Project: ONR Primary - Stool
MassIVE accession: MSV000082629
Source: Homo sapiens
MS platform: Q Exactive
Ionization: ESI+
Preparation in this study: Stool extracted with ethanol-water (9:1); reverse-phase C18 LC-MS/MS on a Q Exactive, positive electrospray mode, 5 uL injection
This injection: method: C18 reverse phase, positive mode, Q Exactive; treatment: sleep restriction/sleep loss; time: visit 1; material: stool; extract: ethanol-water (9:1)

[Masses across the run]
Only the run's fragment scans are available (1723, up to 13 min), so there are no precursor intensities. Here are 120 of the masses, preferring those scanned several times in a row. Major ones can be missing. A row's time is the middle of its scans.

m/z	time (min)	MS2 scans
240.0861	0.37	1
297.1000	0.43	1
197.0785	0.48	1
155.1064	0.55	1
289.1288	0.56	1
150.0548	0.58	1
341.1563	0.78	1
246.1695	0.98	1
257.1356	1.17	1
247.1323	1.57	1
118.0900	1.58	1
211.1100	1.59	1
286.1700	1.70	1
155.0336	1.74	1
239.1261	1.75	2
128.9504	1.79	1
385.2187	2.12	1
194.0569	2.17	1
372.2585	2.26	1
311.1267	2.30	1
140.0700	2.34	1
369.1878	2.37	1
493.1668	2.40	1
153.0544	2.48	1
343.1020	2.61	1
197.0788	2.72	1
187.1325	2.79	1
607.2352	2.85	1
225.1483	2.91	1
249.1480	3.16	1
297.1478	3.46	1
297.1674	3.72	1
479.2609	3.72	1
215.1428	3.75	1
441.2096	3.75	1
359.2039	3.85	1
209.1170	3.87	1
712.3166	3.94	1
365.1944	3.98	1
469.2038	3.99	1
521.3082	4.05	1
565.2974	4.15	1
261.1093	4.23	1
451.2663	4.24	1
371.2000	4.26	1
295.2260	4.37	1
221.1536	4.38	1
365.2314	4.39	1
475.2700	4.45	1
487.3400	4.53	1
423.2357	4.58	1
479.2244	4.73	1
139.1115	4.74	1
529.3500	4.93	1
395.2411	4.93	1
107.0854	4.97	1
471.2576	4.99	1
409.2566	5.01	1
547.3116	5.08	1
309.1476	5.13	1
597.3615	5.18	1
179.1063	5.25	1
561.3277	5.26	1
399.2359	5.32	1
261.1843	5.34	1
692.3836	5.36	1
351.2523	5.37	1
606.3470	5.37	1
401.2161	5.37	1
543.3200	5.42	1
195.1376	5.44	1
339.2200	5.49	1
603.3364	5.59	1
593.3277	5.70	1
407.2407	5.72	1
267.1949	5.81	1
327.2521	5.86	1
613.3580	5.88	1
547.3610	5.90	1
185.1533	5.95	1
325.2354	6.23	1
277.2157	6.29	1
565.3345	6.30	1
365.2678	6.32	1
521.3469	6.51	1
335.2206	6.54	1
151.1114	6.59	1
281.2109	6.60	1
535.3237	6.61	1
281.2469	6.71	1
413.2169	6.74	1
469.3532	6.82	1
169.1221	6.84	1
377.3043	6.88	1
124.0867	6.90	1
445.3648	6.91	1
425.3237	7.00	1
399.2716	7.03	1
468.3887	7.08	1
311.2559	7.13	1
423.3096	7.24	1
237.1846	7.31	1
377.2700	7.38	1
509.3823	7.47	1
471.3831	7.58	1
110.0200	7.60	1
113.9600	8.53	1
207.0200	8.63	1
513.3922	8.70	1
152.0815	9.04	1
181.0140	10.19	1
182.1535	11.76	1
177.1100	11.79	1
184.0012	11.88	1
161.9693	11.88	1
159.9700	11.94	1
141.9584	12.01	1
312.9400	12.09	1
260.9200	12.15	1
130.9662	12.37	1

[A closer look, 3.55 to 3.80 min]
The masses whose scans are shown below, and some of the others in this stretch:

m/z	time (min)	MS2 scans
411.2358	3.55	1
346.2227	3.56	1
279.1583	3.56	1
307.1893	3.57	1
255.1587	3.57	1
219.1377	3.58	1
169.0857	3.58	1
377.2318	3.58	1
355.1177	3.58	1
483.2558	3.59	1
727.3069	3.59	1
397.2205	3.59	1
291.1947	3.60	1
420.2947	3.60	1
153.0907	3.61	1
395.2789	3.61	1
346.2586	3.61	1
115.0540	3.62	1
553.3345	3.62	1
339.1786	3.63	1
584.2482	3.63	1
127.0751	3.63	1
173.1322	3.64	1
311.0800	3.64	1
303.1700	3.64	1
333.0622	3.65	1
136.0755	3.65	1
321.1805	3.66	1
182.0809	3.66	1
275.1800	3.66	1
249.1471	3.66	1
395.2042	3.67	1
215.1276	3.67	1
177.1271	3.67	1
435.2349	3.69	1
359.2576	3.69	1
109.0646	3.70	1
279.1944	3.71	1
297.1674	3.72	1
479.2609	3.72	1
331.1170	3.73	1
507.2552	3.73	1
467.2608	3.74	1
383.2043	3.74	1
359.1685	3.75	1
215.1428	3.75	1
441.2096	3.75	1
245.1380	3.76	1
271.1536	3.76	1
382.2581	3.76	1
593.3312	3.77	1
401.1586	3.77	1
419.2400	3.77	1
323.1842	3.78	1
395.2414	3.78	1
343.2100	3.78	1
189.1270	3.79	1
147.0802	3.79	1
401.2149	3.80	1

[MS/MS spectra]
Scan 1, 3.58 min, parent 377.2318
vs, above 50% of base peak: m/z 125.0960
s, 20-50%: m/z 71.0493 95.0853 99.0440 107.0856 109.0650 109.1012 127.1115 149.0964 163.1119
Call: Ion formula probably C22H33O5+.
Fragment ions:
- 71.0493 = C4H7O+
- 95.0853 = C7H11+
- 99.0440 = C5H7O2+
- 107.0856 = C8H11+
- 109.0650 = C7H9O+
- 109.1012 = C8H13+
- 127.1115 = C8H15O+
- 149.0964 = C10H13O+
- 163.1119 = C11H15O+

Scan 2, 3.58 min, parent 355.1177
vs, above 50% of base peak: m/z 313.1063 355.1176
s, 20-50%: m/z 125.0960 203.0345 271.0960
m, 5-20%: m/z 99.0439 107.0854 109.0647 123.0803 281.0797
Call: C20H19O6+; most likely C20H18O6 as [M+H]+. No structure assigned.
Fragment ions:
- 99.0439 = C5H7O2+
- 107.0854 = C8H11+
- 109.0647 = C7H9O+
- 203.0345 = C11H7O4+
- 271.0960 = C16H15O4+
- 281.0797 = C17H13O4+
- 313.1063 = C18H17O5+
- 355.1176 = C20H19O6+ precursor

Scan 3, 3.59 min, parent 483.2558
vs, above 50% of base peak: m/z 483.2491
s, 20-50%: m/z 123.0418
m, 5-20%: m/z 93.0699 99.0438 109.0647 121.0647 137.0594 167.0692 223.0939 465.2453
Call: Precursor loses H2O to 465.2453. Fragments with one fitting formula: 121.0647 C8H9O+, 109.0647 C7H9O+, 99.0438 C5H7O2+, 93.0699 C7H9+.

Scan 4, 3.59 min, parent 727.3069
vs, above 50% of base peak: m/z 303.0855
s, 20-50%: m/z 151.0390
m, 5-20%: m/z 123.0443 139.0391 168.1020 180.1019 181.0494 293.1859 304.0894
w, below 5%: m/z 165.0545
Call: Fragments with one fitting formula: 168.1020 C9H14NO2+, 139.0391 C7H7O3+, 123.0443 C7H7O2+.

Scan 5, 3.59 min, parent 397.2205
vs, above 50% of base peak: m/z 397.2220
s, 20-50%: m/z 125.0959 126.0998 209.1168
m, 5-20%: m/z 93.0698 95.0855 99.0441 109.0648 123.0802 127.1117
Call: Ion formula probably C21H33O7+.
Fragment ions:
- 93.0698 = C7H9+
- 95.0855 = C7H11+
- 99.0441 = C5H7O2+
- 109.0648 = C7H9O+
- 127.1117 = C8H15O+
- 209.1168 = C12H17O3+
- 397.2220 = C21H33O7+ precursor

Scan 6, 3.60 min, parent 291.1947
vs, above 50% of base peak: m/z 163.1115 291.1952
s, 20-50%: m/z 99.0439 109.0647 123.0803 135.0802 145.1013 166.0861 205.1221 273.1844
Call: The ion is C18H27O3+.
Fragment ions:
- 99.0439 = C5H7O2+
- 109.0647 = C7H9O+
- 145.1013 = C11H13+
- 163.1115 = C11H15O+
- 205.1221 = C13H17O2+
- 273.1844 = C18H25O2+
- 291.1952 = C18H27O3+ precursor

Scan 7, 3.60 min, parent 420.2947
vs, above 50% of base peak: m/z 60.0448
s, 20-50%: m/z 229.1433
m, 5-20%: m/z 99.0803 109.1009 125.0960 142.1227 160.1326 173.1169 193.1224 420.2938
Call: C21H42NO7+ fits the precursor's mass; [M+H]+ of C21H41NO7. Structure not assigned.
Fragment ions:
- 60.0448 = C2H6NO+
- 99.0803 = C6H11O+
- 109.1009 = C8H13+
- 142.1227 = C8H16NO+
- 160.1326 = C8H18NO2+
- 173.1169 = C9H17O3+
- 193.1224 = C12H17O2+
- 229.1433 = C12H21O4+
- 420.2938 = C21H42NO7+ precursor

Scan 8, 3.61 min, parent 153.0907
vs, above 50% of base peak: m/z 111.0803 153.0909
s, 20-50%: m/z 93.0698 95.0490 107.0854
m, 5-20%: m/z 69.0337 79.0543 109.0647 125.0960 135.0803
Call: The ion is C9H13O2+.
Fragment ions:
- 69.0337 = C4H5O+
- 79.0543 = C6H7+
- 93.0698 = C7H9+
- 95.0490 = C6H7O+
- 107.0854 = C8H11+
- 109.0647 = C7H9O+
- 111.0803 = C7H11O+
- 153.0909 = C9H13O2+ precursor

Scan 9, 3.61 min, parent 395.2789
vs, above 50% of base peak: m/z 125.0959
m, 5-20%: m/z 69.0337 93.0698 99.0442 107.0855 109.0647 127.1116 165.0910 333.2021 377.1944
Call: The ion is C23H39O5+. Another ion of the same compound would help confirm this.
Fragment ions:
- 69.0337 = C4H5O+
- 93.0698 = C7H9+
- 99.0442 = C5H7O2+
- 107.0855 = C8H11+
- 109.0647 = C7H9O+
- 127.1116 = C8H15O+
- 165.0910 = C10H13O2+

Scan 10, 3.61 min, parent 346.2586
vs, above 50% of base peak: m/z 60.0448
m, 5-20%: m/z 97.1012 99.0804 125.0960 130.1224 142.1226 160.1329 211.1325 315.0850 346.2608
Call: C18H36NO5+; most likely C18H35NO5 as [M+H]+. No structure assigned. This scan alone may not settle the call.
Fragment ions:
- 60.0448 = C2H6NO+
- 97.1012 = C7H13+
- 99.0804 = C6H11O+
- 130.1224 = C7H16NO+
- 142.1226 = C8H16NO+
- 160.1329 = C8H18NO2+
- 346.2608 = C18H36NO5+ precursor

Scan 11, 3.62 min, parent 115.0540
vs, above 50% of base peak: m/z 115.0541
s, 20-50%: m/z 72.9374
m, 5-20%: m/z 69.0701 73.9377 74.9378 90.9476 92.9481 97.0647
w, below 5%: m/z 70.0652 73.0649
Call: Unknown.

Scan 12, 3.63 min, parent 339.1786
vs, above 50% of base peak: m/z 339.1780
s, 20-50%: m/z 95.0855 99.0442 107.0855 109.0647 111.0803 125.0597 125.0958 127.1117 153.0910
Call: Ion formula probably C18H27O6+. Another ion of the same compound would help confirm this.
Fragment ions:
- 95.0855 = C7H11+
- 99.0442 = C5H7O2+
- 107.0855 = C8H11+
- 109.0647 = C7H9O+
- 111.0803 = C7H11O+
- 125.0597 = C7H9O2+
- 127.1117 = C8H15O+
- 153.0910 = C9H13O2+
- 339.1780 = C18H27O6+ precursor

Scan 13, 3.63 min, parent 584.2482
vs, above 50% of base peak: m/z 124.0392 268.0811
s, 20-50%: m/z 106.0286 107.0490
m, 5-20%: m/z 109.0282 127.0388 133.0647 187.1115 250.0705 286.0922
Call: The ion is C31H38NO10+.
Fragment ions:
- 106.0286 = C6H4NO+
- 107.0490 = C7H7O+
- 109.0282 = C6H5O2+
- 124.0392 = C6H6NO2+
- 127.0388 = C6H7O3+
- 133.0647 = C9H9O+
- 187.1115 = C13H15O+
- 250.0705 = C12H12NO5+
- 268.0811 = C12H14NO6+
- 286.0922 = C12H16NO7+

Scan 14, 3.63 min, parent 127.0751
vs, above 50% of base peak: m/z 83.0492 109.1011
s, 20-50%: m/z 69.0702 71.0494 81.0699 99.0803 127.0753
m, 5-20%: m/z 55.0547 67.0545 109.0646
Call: The ion is C7H11O2+.
Fragment ions:
- 55.0547 = C4H7+
- 67.0545 = C5H7+
- 69.0702 = C5H9+
- 71.0494 = C4H7O+
- 81.0699 = C6H9+
- 83.0492 = C5H7O+
- 99.0803 = C6H11O+
- 109.0646 = C7H9O+
- 127.0753 = C7H11O2+ precursor
Ranked candidates for C7H10O2 [M+H]+:
- 5-methyl-3-oxohex-4-enal, CC(C)=CC(=O)CC=O: 0.16
- ethenyl 3-methylbut-2-enoate, C=COC(=O)C=C(C)C: 0.08
- something else: 0.76

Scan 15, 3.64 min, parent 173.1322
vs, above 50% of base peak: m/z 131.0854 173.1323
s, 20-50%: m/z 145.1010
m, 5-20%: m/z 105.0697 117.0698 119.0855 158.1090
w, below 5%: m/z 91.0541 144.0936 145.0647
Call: The ion is C13H17+.
Fragment ions:
- 91.0541 = C7H7+
- 105.0697 = C8H9+
- 117.0698 = C9H9+
- 119.0855 = C9H11+
- 131.0854 = C10H11+
- 145.1010 = C11H13+
- 158.1090 = C12H14+•
- 173.1323 = C13H17+ precursor

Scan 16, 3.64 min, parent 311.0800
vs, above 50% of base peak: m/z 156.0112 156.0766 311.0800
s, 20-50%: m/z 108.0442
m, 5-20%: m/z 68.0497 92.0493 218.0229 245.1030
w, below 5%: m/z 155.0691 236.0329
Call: [M+H]+, C12H14N4O4S, COc1cc(NS(=O)(=O)c2ccc(N)cc2)nc(OC)n1, Sulfadimethoxine [level 2] The spectrum does not separate it from Sulfadoxine (COc1ncnc(NS(=O)(=O)c2ccc(N)cc2)c1OC). Belongs to Benzene and substituted derivatives.
Fragment ions:
- 92.0493 = C6H6N+
- 108.0442 = C6H6NO+
- 156.0112 = C6H6NO2S+
- 156.0766 = C6H10N3O2+
- 218.0229 = C6H8N3O4S+
- 245.1030 = C12H13N4O2+
- 311.0800 = C12H15N4O4S+ precursor

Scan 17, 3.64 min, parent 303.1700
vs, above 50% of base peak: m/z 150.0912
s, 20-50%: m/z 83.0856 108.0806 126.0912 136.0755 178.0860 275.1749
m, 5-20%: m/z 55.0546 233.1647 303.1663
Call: The ion is C17H23N2O3+.
Fragment ions:
- 55.0546 = C4H7+
- 83.0856 = C6H11+
- 108.0806 = C7H10N+
- 126.0912 = C7H12NO+
- 136.0755 = C8H10NO+
- 150.0912 = C9H12NO+
- 178.0860 = C10H12NO2+
- 233.1647 = C14H21N2O+
- 275.1749 = C16H23N2O2+

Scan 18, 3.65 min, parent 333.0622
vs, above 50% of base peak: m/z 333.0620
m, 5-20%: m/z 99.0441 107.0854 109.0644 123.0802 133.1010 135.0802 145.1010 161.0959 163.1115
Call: Elutes with scan 16, and together they fit one molecule, C12H14N4O4S, as [M+H]+ there and [M+Na]+ here. The ion is then C12H14N4NaO4S+.
Fragment ions:
- 99.0441 = C5H7O2+
- 107.0854 = C8H11+
- 109.0644 = C7H9O+
- 133.1010 = C10H13+
- 333.0620 = C12H14N4NaO4S+ precursor

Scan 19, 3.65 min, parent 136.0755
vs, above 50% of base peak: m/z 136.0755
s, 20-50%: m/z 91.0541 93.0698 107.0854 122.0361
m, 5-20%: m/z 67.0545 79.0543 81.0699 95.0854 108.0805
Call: The ion is C8H10NO+.
Fragment ions:
- 67.0545 = C5H7+
- 79.0543 = C6H7+
- 81.0699 = C6H9+
- 91.0541 = C7H7+
- 93.0698 = C7H9+
- 108.0805 = C7H10N+
- 136.0755 = C8H10NO+ precursor

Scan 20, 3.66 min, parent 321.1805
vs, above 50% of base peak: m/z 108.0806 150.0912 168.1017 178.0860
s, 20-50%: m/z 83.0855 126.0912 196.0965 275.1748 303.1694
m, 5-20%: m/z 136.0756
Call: C17H25N2O4+; most likely C17H24N2O4 as [M+H]+. No structure assigned.
Fragment ions:
- 83.0855 = C6H11+
- 108.0806 = C7H10N+
- 126.0912 = C7H12NO+
- 136.0756 = C8H10NO+
- 150.0912 = C9H12NO+
- 168.1017 = C9H14NO2+
- 178.0860 = C10H12NO2+
- 196.0965 = C10H14NO3+
- 275.1748 = C16H23N2O2+
- 303.1694 = C17H23N2O3+

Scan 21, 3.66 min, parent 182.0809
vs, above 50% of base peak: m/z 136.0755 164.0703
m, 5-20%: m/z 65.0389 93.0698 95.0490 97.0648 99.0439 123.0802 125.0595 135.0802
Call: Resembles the [M+H-H2O]+ spectrum of 3,4-dihydroxyphenylglycol (OCC(O)c1ccc(O)c(O)c1, m/z 153.0546); the precursor differs by +CH3N. That gives C9H12NO3+. Treat the relationship as a lead only.
Fragment ions:
- 93.0698 = C7H9+
- 95.0490 = C6H7O+
- 97.0648 = C6H9O+
- 125.0595 = C7H9O2+
- 136.0755 = C8H10NO+
- 164.0703 = C9H10NO2+

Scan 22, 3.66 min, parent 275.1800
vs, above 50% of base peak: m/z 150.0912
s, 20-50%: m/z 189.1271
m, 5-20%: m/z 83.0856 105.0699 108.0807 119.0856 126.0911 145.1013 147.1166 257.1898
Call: Fragments with one fitting formula: 145.1013 C11H13+, 126.0911 C7H12NO+, 119.0856 C9H11+, 105.0699 C8H9+, 83.0856 C6H11+.

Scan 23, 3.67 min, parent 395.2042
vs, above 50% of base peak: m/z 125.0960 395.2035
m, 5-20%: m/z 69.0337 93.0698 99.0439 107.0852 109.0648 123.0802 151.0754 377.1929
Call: Fragments with one fitting formula: 151.0754 C9H11O2+, 109.0648 C7H9O+, 107.0852 C8H11+, 99.0439 C5H7O2+, 93.0698 C7H9+, 69.0337 C4H5O+. Candidate ion formulas, none certain: C19H32NaO7+ 0.37. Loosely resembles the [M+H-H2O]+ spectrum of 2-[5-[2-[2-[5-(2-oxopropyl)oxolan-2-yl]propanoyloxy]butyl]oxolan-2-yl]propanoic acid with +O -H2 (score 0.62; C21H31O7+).

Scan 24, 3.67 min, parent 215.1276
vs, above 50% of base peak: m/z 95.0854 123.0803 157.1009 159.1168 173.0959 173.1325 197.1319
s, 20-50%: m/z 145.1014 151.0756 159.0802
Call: The ion is C11H19O4+. This scan alone may not settle the call.

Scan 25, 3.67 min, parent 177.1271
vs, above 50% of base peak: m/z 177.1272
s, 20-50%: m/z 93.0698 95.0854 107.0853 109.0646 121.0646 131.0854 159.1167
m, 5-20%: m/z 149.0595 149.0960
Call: The ion is C12H17O+.
Fragment ions:
- 93.0698 = C7H9+
- 95.0854 = C7H11+
- 107.0853 = C8H11+
- 109.0646 = C7H9O+
- 121.0646 = C8H9O+
- 131.0854 = C10H11+
- 149.0960 = C10H13O+
- 159.1167 = C12H15+
- 177.1272 = C12H17O+ precursor

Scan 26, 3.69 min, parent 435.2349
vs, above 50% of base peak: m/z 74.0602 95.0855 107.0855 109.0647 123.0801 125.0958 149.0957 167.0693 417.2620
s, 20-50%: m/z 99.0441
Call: Fragments with one fitting formula: 149.0957 C10H13O+, 109.0647 C7H9O+, 107.0855 C8H11+, 99.0441 C5H7O2+, 95.0855 C7H11+, 74.0602 C3H8NO+.

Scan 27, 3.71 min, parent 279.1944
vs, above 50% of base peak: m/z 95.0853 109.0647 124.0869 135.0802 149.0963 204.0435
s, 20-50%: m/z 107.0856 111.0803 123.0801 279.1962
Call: C17H27O3+; most likely C17H26O3 as [M+H]+. No structure assigned.
Fragment ions:
- 95.0853 = C7H11+
- 107.0856 = C8H11+
- 109.0647 = C7H9O+
- 111.0803 = C7H11O+
- 149.0963 = C10H13O+
- 279.1962 = C17H27O3+ precursor

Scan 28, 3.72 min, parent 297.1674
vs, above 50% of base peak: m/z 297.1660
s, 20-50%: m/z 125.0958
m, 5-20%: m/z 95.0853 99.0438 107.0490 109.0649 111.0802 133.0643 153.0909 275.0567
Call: Fragments with one fitting formula: 133.0643 C9H9O+, 111.0802 C7H11O+, 99.0438 C5H7O2+, 95.0853 C7H11+.

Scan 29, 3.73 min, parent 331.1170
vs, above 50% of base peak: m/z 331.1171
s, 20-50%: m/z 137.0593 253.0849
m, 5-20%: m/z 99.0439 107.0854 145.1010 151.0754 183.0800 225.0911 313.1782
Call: Ion formula probably C18H19O6+.
Fragment ions:
- 99.0439 = C5H7O2+
- 107.0854 = C8H11+
- 137.0593 = C8H9O2+
- 145.1010 = C11H13+
- 151.0754 = C9H11O2+
- 183.0800 = C13H11O+
- 225.0911 = C15H13O2+
- 253.0849 = C16H13O3+
- 331.1171 = C18H19O6+ precursor

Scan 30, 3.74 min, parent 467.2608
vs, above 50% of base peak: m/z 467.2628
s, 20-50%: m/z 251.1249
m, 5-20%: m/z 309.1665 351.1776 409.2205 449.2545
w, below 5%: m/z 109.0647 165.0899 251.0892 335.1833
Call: Ion formula probably C23H40NaO8+. This scan alone may not settle the call.
Fragment ions:
- 109.0647 = C7H9O+
- 165.0899 = C10H13O2+
- 251.0892 = C11H16NaO5+
- 251.1249 = C12H20NaO4+
- 309.1665 = C15H26NaO5+
- 335.1833 = C17H28NaO5+
- 351.1776 = C17H28NaO6+
- 467.2628 = C23H40NaO8+ precursor

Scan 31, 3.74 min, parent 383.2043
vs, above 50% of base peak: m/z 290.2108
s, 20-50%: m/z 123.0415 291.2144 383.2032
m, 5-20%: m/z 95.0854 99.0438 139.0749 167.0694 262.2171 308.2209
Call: Fragments with one fitting formula: 99.0438 C5H7O2+, 95.0854 C7H11+.

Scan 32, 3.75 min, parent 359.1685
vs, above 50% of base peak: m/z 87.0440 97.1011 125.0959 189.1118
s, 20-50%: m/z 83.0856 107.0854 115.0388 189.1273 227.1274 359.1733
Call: Ion formula probably C17H27O8+.
Fragment ions:
- 83.0856 = C6H11+
- 87.0440 = C4H7O2+
- 97.1011 = C7H13+
- 107.0854 = C8H11+
- 115.0388 = C5H7O3+
- 189.1118 = C9H17O4+
- 189.1273 = C13H17O+
- 227.1274 = C12H19O4+
- 359.1733 = C17H27O8+ precursor

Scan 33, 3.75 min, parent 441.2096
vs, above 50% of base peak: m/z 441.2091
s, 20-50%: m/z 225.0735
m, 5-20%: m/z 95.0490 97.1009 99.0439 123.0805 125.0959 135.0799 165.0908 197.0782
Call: Fragments with one fitting formula: 99.0439 C5H7O2+, 97.1009 C7H13+, 95.0490 C6H7O+. Candidate ion formulas, none certain: C20H34NaO9+ 0.11.

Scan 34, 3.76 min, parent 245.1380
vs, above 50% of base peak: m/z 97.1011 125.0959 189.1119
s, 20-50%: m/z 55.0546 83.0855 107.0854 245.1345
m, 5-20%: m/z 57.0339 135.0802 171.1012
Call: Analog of Diethyl 2-methyl-3-oxosuccinate (CCOC(=O)C(=O)C(C)C(=O)OCC); mass difference +42.0470, +C3H6. Likely C12H20O5, observed as [M+H]+. The formula is firmer than the structure.
Fragment ions:
- 55.0546 = C4H7+
- 57.0339 = C3H5O+
- 83.0855 = C6H11+
- 97.1011 = C7H13+
- 107.0854 = C8H11+
- 171.1012 = C9H15O3+
- 189.1119 = C9H17O4+

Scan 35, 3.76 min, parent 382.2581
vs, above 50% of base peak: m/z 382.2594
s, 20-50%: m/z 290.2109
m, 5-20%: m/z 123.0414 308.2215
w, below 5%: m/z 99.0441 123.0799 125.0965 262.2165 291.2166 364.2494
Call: C21H36NO5+; most likely C21H35NO5 as [M+H]+. No structure assigned.
Fragment ions:
- 99.0441 = C5H7O2+
- 262.2165 = C17H28NO+
- 290.2109 = C18H28NO2+
- 308.2215 = C18H30NO3+
- 382.2594 = C21H36NO5+ precursor

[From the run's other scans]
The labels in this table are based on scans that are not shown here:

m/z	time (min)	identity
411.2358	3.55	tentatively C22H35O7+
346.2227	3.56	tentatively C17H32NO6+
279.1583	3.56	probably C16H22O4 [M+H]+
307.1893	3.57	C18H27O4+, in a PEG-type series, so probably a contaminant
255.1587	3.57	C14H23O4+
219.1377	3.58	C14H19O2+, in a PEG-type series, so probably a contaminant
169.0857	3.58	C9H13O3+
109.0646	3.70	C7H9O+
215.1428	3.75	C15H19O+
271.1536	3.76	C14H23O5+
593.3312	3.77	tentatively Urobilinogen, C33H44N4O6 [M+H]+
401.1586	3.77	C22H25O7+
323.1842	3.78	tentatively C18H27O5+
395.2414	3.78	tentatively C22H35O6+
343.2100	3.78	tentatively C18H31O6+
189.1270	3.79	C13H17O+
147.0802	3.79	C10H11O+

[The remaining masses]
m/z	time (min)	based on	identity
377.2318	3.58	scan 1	tentatively C22H33O5+
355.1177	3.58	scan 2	probably C20H18O6 [M+H]+
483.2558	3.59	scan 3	unknown
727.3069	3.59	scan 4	unknown
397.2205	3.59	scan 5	tentatively C21H33O7+
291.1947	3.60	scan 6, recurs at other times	C18H27O3+ (perhaps background, or a peak's tail)
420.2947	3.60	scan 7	probably C21H41NO7 [M+H]+
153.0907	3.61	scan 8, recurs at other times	C9H13O2+ (perhaps background, or a peak's tail)
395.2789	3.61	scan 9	probably C23H39O5+
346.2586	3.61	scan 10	probably C18H35NO5 [M+H]+
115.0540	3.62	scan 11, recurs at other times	unknown (perhaps background, or a peak's tail)
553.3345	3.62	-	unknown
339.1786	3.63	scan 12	tentatively C18H27O6+
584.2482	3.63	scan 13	C31H38NO10+
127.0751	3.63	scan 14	C7H11O2+
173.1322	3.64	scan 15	C13H17+
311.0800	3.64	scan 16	putatively Sulfadimethoxine or an isomer, C12H14N4O4S [M+H]+, often an added standard
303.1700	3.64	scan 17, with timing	probably [M+H-H2O]+ of the molecule that gives 321.1805 (C17H24N2O4)
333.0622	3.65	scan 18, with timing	probably [M+Na]+ of the molecule that gives 311.0800 (putatively Sulfadimethoxine or an isomer), often an added standard
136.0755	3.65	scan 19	C8H10NO+
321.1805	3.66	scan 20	probably C17H24N2O4 [M+H]+
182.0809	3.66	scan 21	C9H12NO3+
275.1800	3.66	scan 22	unknown
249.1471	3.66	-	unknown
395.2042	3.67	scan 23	unknown
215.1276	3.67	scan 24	probably C11H19O4+
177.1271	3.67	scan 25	C12H17O+
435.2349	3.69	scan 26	unknown
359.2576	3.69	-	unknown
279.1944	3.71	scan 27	probably C17H26O3 [M+H]+
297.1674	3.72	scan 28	unknown
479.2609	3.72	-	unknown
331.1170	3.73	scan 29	tentatively C18H19O6+
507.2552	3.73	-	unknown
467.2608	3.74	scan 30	tentatively C23H40NaO8+
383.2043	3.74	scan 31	unknown
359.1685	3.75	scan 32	tentatively C17H27O8+
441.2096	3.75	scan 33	unknown
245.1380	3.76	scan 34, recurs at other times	probably C12H20O5 [M+H]+ (perhaps background, or a peak's tail)
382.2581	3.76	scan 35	probably C21H35NO5 [M+H]+
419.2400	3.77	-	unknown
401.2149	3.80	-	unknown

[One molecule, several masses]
- At 3.64 min, 2 masses probably come from one molecule, putatively Sulfadimethoxine or an isomer (C12H14N4O4S), often an added standard: 311.0800 [M+H]+ and 333.0622 [M+Na]+.
- At 3.66 min, 2 masses probably come from one molecule, C17H24N2O4: 321.1805 [M+H]+ and 303.1700 [M+H-H2O]+.